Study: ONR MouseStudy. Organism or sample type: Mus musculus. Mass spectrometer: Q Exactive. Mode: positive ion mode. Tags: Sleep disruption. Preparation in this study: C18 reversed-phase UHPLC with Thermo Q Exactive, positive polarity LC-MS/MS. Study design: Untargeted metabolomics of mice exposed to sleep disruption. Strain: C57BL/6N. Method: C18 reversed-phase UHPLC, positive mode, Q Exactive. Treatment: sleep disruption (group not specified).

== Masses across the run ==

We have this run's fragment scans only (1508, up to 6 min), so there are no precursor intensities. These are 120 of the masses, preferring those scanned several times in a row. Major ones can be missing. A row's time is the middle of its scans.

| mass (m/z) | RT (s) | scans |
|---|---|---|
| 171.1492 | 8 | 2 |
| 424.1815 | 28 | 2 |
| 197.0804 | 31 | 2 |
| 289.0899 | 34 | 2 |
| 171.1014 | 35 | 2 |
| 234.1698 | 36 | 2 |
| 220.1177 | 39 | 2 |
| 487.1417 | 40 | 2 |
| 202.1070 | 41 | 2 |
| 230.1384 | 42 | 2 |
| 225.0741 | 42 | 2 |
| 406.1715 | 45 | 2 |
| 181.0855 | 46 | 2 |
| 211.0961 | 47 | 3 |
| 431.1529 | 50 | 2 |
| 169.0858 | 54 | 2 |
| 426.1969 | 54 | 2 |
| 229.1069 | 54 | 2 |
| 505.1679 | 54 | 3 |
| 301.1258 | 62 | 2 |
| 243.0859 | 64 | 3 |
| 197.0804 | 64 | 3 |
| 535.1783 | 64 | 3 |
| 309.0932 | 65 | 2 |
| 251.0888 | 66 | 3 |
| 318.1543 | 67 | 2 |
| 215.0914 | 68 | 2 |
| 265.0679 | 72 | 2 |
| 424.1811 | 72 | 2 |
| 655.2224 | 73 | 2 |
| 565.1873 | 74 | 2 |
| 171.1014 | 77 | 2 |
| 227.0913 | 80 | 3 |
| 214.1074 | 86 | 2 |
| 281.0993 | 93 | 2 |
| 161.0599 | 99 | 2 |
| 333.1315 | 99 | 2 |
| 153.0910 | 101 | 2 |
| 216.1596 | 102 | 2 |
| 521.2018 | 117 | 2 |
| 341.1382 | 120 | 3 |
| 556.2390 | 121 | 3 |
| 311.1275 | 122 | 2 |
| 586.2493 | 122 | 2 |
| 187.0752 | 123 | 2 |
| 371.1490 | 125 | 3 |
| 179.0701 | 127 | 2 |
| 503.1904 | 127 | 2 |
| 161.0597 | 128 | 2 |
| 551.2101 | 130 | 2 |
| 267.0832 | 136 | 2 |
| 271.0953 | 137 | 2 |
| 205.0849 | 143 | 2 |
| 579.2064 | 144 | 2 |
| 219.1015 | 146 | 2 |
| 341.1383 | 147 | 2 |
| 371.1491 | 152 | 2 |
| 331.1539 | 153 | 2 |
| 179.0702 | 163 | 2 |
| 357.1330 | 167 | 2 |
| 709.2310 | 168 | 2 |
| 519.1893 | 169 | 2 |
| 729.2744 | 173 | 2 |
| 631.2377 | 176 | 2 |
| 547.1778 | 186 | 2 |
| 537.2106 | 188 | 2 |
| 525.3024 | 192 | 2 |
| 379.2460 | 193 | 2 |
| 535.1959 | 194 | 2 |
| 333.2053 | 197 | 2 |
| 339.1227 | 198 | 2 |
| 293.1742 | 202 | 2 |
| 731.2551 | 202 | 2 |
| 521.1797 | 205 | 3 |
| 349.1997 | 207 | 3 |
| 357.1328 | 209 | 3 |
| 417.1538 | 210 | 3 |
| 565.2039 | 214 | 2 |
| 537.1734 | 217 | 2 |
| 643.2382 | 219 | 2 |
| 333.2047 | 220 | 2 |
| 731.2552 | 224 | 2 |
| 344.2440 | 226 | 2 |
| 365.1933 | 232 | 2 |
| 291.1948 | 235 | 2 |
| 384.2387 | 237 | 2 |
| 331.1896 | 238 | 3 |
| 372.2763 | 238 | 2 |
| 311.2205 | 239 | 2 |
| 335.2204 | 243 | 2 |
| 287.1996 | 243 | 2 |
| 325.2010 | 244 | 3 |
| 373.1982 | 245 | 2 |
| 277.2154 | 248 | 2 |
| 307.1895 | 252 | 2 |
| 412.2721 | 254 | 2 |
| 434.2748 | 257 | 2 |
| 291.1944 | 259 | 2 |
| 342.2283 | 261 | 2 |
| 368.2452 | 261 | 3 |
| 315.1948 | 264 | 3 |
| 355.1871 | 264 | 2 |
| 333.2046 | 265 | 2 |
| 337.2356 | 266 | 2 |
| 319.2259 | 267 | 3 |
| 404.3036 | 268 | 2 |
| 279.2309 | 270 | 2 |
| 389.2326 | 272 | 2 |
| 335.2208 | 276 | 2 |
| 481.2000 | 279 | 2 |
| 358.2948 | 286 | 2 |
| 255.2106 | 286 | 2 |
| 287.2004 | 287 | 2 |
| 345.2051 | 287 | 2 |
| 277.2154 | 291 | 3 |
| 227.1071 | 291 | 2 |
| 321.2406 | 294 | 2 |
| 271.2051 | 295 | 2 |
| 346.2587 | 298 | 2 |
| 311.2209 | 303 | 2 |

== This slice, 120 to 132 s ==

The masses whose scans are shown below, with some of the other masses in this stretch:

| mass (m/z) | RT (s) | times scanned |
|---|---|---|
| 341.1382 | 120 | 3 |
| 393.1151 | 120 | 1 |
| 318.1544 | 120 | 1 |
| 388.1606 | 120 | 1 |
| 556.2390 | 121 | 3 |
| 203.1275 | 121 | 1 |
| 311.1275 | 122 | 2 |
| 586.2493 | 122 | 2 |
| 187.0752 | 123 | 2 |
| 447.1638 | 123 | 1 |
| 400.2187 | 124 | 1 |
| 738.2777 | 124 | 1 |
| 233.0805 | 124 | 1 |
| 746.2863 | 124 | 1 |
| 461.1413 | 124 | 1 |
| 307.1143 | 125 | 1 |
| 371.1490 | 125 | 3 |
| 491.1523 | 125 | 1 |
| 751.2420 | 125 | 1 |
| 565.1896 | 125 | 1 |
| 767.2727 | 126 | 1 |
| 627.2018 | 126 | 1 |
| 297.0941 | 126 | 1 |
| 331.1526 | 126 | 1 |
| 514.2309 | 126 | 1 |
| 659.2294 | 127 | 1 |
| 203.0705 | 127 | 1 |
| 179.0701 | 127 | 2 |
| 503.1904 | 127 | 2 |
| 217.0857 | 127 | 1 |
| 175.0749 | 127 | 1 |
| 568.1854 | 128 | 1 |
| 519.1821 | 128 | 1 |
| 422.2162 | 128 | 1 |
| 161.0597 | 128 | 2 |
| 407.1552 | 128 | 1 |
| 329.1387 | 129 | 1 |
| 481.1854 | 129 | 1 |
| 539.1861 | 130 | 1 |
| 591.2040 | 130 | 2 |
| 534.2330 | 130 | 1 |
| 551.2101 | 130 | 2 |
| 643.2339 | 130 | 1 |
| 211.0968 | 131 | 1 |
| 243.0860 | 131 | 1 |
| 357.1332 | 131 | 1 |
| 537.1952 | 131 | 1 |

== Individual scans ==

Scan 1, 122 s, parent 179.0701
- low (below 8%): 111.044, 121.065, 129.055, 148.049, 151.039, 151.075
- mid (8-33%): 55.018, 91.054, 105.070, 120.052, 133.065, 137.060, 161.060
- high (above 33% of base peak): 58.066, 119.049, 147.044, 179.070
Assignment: The ion is C10H11O3+. This scan alone may not settle the call.
Peak assignments:
179.070 precursor
161.060 C10H9O2+ loss of H2O
151.075 C9H11O2+ loss of CO
151.039 C8H7O3+ loss of C2H4
147.044 C9H7O2+ loss of CH4O
133.065 C9H9O+ loss of CH2O2
129.055 C6H9O3+ loss of C4H2
119.049 C8H7O+ loss of C2H4O2
111.044 C6H7O2+ loss of C4H4O
105.070 C8H9+ loss of C2H2O3
91.054 C7H7+ loss of C3H4O3
55.018 C3H3O+

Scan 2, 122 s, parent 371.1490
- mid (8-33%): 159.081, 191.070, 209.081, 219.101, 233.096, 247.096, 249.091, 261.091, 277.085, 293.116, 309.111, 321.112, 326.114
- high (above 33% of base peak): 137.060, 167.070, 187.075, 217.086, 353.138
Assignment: The ion is C21H23O6+.
Peak assignments:
353.138 C21H21O5+ loss of H2O
326.114 C19H18O5+•
321.112 C20H17O4+
309.111 C19H17O4+ loss of C2H6O2
293.116 C19H17O3+ loss of C2H6O3
277.085 C18H13O3+
261.091 C18H13O2+
249.091 C17H13O2+
247.096 C14H15O4+
233.096 C17H13O+
219.101 C13H15O3+
217.086 C13H13O3+
209.081 C11H13O4+
191.070 C11H11O3+
187.075 C12H11O2+
167.070 C9H11O3+
159.081 C11H11O+

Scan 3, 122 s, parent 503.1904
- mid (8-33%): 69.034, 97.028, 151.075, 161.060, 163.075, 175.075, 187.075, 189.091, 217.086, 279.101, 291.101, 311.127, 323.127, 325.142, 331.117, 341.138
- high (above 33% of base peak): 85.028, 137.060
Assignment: The ion is C26H31O10+.
Peak assignments:
341.138 C20H21O5+
331.117 C18H19O6+
325.142 C20H21O4+
323.127 C20H19O4+
311.127 C19H19O4+
291.101 C19H15O3+
279.101 C18H15O3+
217.086 C13H13O3+
189.091 C12H13O2+
187.075 C12H11O2+
175.075 C11H11O2+
163.075 C10H11O2+
161.060 C10H9O2+
151.075 C9H11O2+
97.028 C5H5O2+
85.028 C4H5O2+
69.034 C4H5O+

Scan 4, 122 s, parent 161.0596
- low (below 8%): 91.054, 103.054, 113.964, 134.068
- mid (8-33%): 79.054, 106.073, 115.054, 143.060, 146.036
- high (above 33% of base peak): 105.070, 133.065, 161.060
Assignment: The ion is C10H9O2+.
Peak assignments:
161.060 precursor
146.036 C9H6O2+•
133.065 C9H9O+ loss of CO
115.054 C9H7+ loss of CH2O2
105.070 C8H9+ loss of C2O2
103.054 C8H7+ loss of C2H2O2
91.054 C7H7+ loss of C3H2O2
79.054 C6H7+ loss of C4H2O2

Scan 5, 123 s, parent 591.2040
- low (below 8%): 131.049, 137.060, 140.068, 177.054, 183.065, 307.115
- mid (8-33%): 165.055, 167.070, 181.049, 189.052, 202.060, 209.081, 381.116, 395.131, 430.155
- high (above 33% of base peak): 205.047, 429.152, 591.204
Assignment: Tentatively Citrusin B, COc1cc(C(O)C(CO)Oc2c(OC)cc(C=CCO)cc2OC)ccc1OC1OC(CO)C(O)C(O)C1O or a related isomer (C27H36O13, [M+Na]+).
Peak assignments:
591.204 precursor
429.152 C21H26NaO8+
307.115 C14H20NaO6+
209.081 C11H13O4+
205.047 C9H10NaO4+
202.060 C10H11NaO3+•
189.052 C9H10NaO3+
183.065 C9H11O4+
181.049 C9H9O4+
177.054 C10H9O3+
167.070 C9H11O3+
165.055 C9H9O3+
131.049 C9H7O+

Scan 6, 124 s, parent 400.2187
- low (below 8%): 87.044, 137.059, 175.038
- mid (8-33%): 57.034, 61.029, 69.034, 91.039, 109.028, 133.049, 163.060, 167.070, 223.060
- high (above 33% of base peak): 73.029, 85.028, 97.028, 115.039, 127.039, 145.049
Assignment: Ion C16H34NO10+, likely [M+NH4]+ of C16H30O10; structure open. Likely class: Fatty Acyls.
Ranked candidates for C16H30O10 [M+NH4]+:
10% CC(C)CCOC1OC(COC2OCC(O)C(O)C2O)C(O)C(O)C1O
8% CCCCCOC1OC(COC2OCC(O)C(O)C2O)C(O)C(O)C1O (in silico)
82% none of these
Peak assignments:
175.038 C10H7O3+
167.070 C9H11O3+
163.060 C6H11O5+
145.049 C6H9O4+
133.049 C5H9O4+
127.039 C6H7O3+
115.039 C5H7O3+
109.028 C6H5O2+
97.028 C5H5O2+
91.039 C3H7O3+
87.044 C4H7O2+
85.028 C4H5O2+
73.029 C3H5O2+
69.034 C4H5O+
61.029 C2H5O2+
57.034 C3H5O+

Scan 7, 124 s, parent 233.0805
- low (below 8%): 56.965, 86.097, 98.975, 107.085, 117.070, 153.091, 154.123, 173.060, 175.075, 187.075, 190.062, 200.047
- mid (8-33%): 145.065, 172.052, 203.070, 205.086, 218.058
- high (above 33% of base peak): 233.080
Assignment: Formula only (level 4): ion C13H13O4+; adduct uncertain.
Peak assignments:
233.080 precursor
218.058 C12H10O4+•
205.086 C12H13O3+ loss of CO
203.070 C12H11O3+ loss of CH2O
200.047 C12H8O3+•
190.062 C11H10O3+•
187.075 C12H11O2+ loss of CH2O2
175.075 C11H11O2+ loss of C2H2O2
173.060 C11H9O2+ loss of C2H4O2
172.052 C11H8O2+•
145.065 C10H9O+ loss of C3H4O3
117.070 C9H9+

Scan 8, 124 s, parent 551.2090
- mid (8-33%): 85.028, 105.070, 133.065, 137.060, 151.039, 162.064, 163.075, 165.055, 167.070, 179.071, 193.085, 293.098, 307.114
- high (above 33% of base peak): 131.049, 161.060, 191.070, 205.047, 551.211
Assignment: Best ion formula, uncertain: C27H35O12+. This scan alone may not settle the call.
Peak assignments:
551.211 precursor
193.085 C11H13O3+
191.070 C11H11O3+
179.071 C10H11O3+
167.070 C9H11O3+
165.055 C9H9O3+
163.075 C10H11O2+
161.060 C10H9O2+
151.039 C8H7O3+
133.065 C9H9O+
131.049 C9H7O+
105.070 C8H9+
85.028 C4H5O2+

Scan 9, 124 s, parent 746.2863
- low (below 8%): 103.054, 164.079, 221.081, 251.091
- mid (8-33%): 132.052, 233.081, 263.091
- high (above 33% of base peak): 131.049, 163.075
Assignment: Ion C33H48NO18+, likely [M+NH4]+ of C33H44O18; structure open. Likely class: Lignan glycosides.
Peak assignments:
263.091 C14H15O5+
251.091 C13H15O5+
233.081 C13H13O4+
221.081 C12H13O4+
163.075 C10H11O2+
131.049 C9H7O+
103.054 C8H7+

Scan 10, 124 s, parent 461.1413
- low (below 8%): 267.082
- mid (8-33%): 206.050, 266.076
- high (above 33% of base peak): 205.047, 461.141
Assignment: Ion C21H26NaO10+, likely [M+Na]+ of C21H26O10; structure open.
Ranked candidates for C21H26O10 [M+Na]+:
23% COc1cc(C(=O)C(CO)Oc2c(OC)cc(C(O)C(O)CO)cc2OC)ccc1O (in silico)
77% none of these
Peak assignments:
461.141 precursor
266.076 C11H15NaO6+•
205.047 C9H10NaO4+

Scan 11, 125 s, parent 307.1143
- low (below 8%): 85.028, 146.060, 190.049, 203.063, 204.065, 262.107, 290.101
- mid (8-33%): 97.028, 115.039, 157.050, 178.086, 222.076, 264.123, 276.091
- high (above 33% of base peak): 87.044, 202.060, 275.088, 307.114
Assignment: Best ion formula, uncertain: C14H20NaO6+.
Peak assignments:
307.114 precursor
275.088 C13H16NaO5+ loss of CH4O
202.060 C10H11NaO3+•
157.050 C7H9O4+
115.039 C5H7O3+
97.028 C5H5O2+
87.044 C4H7O2+
85.028 C4H5O2+

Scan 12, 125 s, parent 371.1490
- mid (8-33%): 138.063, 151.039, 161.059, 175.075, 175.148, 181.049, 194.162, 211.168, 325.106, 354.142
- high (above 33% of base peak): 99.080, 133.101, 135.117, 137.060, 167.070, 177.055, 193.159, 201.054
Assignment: Best ion formula, uncertain: C21H23O6+.
Peak assignments:
325.106 C19H17O5+ loss of C2H6O
201.054 C12H9O3+
181.049 C9H9O4+
177.055 C10H9O3+
175.148 C13H19+
175.075 C11H11O2+
167.070 C9H11O3+
161.059 C10H9O2+
151.039 C8H7O3+
135.117 C10H15+
133.101 C10H13+
99.080 C6H11O+

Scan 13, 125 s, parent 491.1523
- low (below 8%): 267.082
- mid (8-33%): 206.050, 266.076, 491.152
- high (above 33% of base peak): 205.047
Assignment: Ion C22H28NaO11+, likely [M+Na]+ of C22H28O11; structure open.
Ranked candidates for C22H28O11 [M+Na]+:
19% COc1cc(C(=O)C(CO)Oc2c(OC)cc(C(O)C(O)CO)cc2OC)cc(OC)c1O (in silico)
81% none of these
Peak assignments:
491.152 precursor
267.082 C11H16NaO6+
266.076 C11H15NaO6+•
205.047 C9H10NaO4+

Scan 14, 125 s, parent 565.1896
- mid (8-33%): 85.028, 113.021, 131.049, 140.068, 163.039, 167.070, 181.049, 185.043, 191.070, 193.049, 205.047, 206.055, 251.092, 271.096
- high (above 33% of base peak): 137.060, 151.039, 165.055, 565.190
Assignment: Small ions: 85.028 C4H5O2+.

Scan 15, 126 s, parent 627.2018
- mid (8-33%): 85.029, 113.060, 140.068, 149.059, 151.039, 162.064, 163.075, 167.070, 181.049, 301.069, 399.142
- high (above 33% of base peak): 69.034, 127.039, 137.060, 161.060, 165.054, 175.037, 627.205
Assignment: Small ions: 85.029 C4H5O2+, 69.034 C4H5O+. Formula candidates: C30H36NaO13+, score 0.09.

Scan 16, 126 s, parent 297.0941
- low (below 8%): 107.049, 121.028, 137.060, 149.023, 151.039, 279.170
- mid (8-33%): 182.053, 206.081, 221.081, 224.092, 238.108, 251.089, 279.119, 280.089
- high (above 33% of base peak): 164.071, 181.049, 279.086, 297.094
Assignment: Best ion formula, uncertain: C12H18NaO7+. This scan alone may not settle the call.

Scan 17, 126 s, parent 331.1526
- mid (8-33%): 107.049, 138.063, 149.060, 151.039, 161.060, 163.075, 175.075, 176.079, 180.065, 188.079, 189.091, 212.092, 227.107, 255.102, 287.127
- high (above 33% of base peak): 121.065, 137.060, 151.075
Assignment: Ion C19H23O5+, likely [M+H]+ of C19H22O5; structure open.
Ranked candidates for C19H22O5 [M+H]+:
19% Tetrahydrosappanone A Trimethyl Ether, COc1ccc2c(c1)OCC(Cc1ccc(OC)c(OC)c1)C2O
81% none of these
Peak assignments:
287.127 C17H19O4+ loss of C2H4O
255.102 C16H15O3+ loss of C3H8O2
227.107 C15H15O2+
189.091 C12H13O2+
175.075 C11H11O2+
163.075 C10H11O2+
161.060 C10H9O2+
151.075 C9H11O2+
151.039 C8H7O3+
149.060 C9H9O2+
107.049 C7H7O+

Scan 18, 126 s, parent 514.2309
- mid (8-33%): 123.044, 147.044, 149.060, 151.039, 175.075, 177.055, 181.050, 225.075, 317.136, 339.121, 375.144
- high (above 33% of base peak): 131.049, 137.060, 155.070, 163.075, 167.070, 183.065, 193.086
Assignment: Best ion formula, uncertain: C24H36NO11+. This scan alone may not settle the call.
Peak assignments:
317.136 C18H21O5+
225.075 C11H13O5+
193.086 C11H13O3+
183.065 C9H11O4+
181.050 C9H9O4+
177.055 C10H9O3+
175.075 C11H11O2+
167.070 C9H11O3+
163.075 C10H11O2+
155.070 C8H11O3+
151.039 C8H7O3+
149.060 C9H9O2+
147.044 C9H7O2+
131.049 C9H7O+
123.044 C7H7O2+

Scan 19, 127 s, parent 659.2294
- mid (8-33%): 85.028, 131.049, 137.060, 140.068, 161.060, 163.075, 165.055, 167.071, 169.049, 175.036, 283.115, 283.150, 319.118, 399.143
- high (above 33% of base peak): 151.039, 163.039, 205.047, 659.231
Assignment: Small ions: 85.028 C4H5O2+. Formula candidates: C31H40NaO14+, score 0.10.

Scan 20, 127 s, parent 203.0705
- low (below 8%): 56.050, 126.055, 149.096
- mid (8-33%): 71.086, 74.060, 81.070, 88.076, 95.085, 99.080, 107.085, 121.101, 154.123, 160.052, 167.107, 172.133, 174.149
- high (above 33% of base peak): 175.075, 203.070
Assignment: Best ion formula, uncertain: C12H11O3+.

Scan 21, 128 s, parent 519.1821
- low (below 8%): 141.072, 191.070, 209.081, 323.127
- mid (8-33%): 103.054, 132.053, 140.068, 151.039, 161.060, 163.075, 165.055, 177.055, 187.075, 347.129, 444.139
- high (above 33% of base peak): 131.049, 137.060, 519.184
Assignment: The ion is C26H31O11+.
Peak assignments:
519.184 precursor
323.127 C20H19O4+
209.081 C11H13O4+
191.070 C11H11O3+
187.075 C12H11O2+
177.055 C10H9O3+
165.055 C9H9O3+
163.075 C10H11O2+
161.060 C10H9O2+
151.039 C8H7O3+
131.049 C9H7O+
103.054 C8H7+

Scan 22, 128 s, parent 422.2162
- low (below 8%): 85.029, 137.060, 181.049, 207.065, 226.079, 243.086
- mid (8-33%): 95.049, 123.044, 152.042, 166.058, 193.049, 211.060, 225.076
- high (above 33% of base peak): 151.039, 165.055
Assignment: Ion C22H32NO7+, likely [M+NH4]+ of C22H28O7; structure open.
Peak assignments:
243.086 C11H15O6+
225.076 C11H13O5+
211.060 C10H11O5+
207.065 C11H11O4+
193.049 C10H9O4+
181.049 C9H9O4+
165.055 C9H9O3+
151.039 C8H7O3+
123.044 C7H7O2+
95.049 C6H7O+
85.029 C4H5O2+

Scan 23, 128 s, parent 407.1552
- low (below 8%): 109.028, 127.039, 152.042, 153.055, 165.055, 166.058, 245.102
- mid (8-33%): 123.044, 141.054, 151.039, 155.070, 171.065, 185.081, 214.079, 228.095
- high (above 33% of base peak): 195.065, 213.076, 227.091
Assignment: Ion C17H27O11+, likely [M+H]+ of C17H26O11; structure open.
Peak assignments:
245.102 C11H17O6+
227.091 C11H15O5+
213.076 C10H13O5+
195.065 C10H11O4+
185.081 C9H13O4+
171.065 C8H11O4+
165.055 C9H9O3+
155.070 C8H11O3+
153.055 C8H9O3+
151.039 C8H7O3+
141.054 C7H9O3+
127.039 C6H7O3+
123.044 C7H7O2+
109.028 C6H5O2+

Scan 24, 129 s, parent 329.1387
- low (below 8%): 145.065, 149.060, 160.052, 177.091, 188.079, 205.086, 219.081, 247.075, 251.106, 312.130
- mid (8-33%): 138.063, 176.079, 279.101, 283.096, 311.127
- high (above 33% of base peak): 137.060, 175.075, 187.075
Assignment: The ion is C19H21O5+.
Peak assignments:
311.127 C19H19O4+ loss of H2O
283.096 C17H15O4+ loss of C2H6O
279.101 C18H15O3+
251.106 C17H15O2+ loss of C2H6O3
247.075 C17H11O2+
219.081 C16H11O+
205.086 C12H13O3+
187.075 C12H11O2+
177.091 C11H13O2+
175.075 C11H11O2+
149.060 C9H9O2+
145.065 C10H9O+

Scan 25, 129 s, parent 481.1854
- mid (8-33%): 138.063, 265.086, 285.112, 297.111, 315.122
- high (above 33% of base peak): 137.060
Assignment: Best ion formula, uncertain: C27H29O8+.
Peak assignments:
315.122 C18H19O5+
297.111 C18H17O4+
285.112 C17H17O4+
265.086 C17H13O3+

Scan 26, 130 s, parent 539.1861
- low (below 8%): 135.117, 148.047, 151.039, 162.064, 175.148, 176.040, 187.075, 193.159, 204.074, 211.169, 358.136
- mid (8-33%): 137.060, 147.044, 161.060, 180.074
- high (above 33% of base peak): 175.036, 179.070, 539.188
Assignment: Tentatively COc1cc(C(O)C(CO)Oc2ccc(C(O)C(CO)c3ccc(O)c(OC)c3)cc2OC)ccc1O or a related isomer (C27H32O10, [M+Na]+).
Ranked candidates for C27H32O10 [M+Na]+:
41% COc1cc(C(O)C(CO)Oc2ccc(C(O)C(CO)c3ccc(O)c(OC)c3)cc2OC)ccc1O
59% none of these
Peak assignments:
539.188 precursor
211.169 C13H23O2+
193.159 C13H21O+
187.075 C12H11O2+
179.070 C10H11O3+
175.148 C13H19+
175.036 C8H8NaO3+
161.060 C10H9O2+
151.039 C8H7O3+
147.044 C9H7O2+
135.117 C10H15+

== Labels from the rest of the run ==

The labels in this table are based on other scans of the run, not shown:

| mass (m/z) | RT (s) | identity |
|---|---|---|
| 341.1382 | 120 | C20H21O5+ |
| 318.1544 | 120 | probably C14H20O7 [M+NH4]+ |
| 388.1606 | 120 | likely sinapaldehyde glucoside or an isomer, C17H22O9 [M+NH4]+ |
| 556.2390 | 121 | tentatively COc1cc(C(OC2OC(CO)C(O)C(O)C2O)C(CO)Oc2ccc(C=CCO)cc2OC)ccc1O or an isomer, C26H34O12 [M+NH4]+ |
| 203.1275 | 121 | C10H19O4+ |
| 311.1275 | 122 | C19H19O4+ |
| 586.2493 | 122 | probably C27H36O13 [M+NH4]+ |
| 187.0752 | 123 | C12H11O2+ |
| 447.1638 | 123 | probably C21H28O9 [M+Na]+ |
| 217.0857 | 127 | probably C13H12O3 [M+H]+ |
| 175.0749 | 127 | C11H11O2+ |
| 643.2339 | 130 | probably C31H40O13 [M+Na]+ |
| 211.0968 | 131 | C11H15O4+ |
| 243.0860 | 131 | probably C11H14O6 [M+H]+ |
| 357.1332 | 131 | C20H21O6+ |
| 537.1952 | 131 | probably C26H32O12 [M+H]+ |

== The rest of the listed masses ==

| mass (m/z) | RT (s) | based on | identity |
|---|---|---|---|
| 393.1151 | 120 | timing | probably [M+Na]+ of the molecule that gives 388.1606 (likely sinapaldehyde glucoside or an isomer) |
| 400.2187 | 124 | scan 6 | probably C16H30O10 [M+NH4]+ |
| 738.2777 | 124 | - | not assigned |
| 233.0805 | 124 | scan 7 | C13H13O4+ |
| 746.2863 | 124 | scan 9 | probably C33H44O18 [M+NH4]+ |
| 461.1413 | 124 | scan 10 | probably C21H26O10 [M+Na]+ |
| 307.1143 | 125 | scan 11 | tentatively C14H20NaO6+ |
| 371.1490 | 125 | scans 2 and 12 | C21H23O6+ |
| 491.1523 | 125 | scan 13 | probably C22H28O11 [M+Na]+ |
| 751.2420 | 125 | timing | probably [M+Na]+ of the molecule that gives 746.2863 (C33H44O18) |
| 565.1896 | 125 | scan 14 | not assigned |
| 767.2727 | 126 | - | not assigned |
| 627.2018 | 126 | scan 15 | not assigned |
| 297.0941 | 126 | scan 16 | tentatively C12H18NaO7+ |
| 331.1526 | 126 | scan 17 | probably C19H22O5 [M+H]+ |
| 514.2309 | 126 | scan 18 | tentatively C24H36NO11+ |
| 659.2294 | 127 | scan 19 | not assigned |
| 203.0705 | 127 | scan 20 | tentatively C12H11O3+ |
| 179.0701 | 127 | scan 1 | probably C10H11O3+ |
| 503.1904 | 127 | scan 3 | C26H31O10+ |
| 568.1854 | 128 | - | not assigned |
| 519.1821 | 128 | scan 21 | C26H31O11+ |
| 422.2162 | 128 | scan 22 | probably C22H28O7 [M+NH4]+ |
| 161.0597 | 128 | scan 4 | C10H9O2+ |
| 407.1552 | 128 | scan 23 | probably C17H26O11 [M+H]+ |
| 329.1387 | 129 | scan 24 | C19H21O5+ |
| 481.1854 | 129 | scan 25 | tentatively C27H29O8+ |
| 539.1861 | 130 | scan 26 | tentatively COc1cc(C(O)C(CO)Oc2ccc(C(O)C(CO)c3ccc(O)c(OC)c3)cc2OC)ccc1O or an isomer, C27H32O10 [M+Na]+ |
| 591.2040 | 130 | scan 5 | tentatively Citrusin B or an isomer, C27H36O13 [M+Na]+ |
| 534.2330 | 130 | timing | probably [M+NH4]+ of the molecule that gives 539.1861 (C27H32O10) |
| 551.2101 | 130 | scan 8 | tentatively C27H35O12+ |

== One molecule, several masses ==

- At 120 s, 2 masses probably come from one molecule, likely sinapaldehyde glucoside or an isomer (C17H22O9): 388.1606 [M+NH4]+ and 393.1151 [M+Na]+.
- At 124 s, 2 masses probably come from one molecule, C33H44O18: 746.2863 [M+NH4]+ and 751.2420 [M+Na]+.
- At 130 s, 2 masses probably come from one molecule, tentatively COc1cc(C(O)C(CO)Oc2ccc(C(O)C(CO)c3ccc(O)c(OC)c3)cc2OC)ccc1O or an isomer (C27H32O10): 539.1861 [M+Na]+ and 534.2330 [M+NH4]+.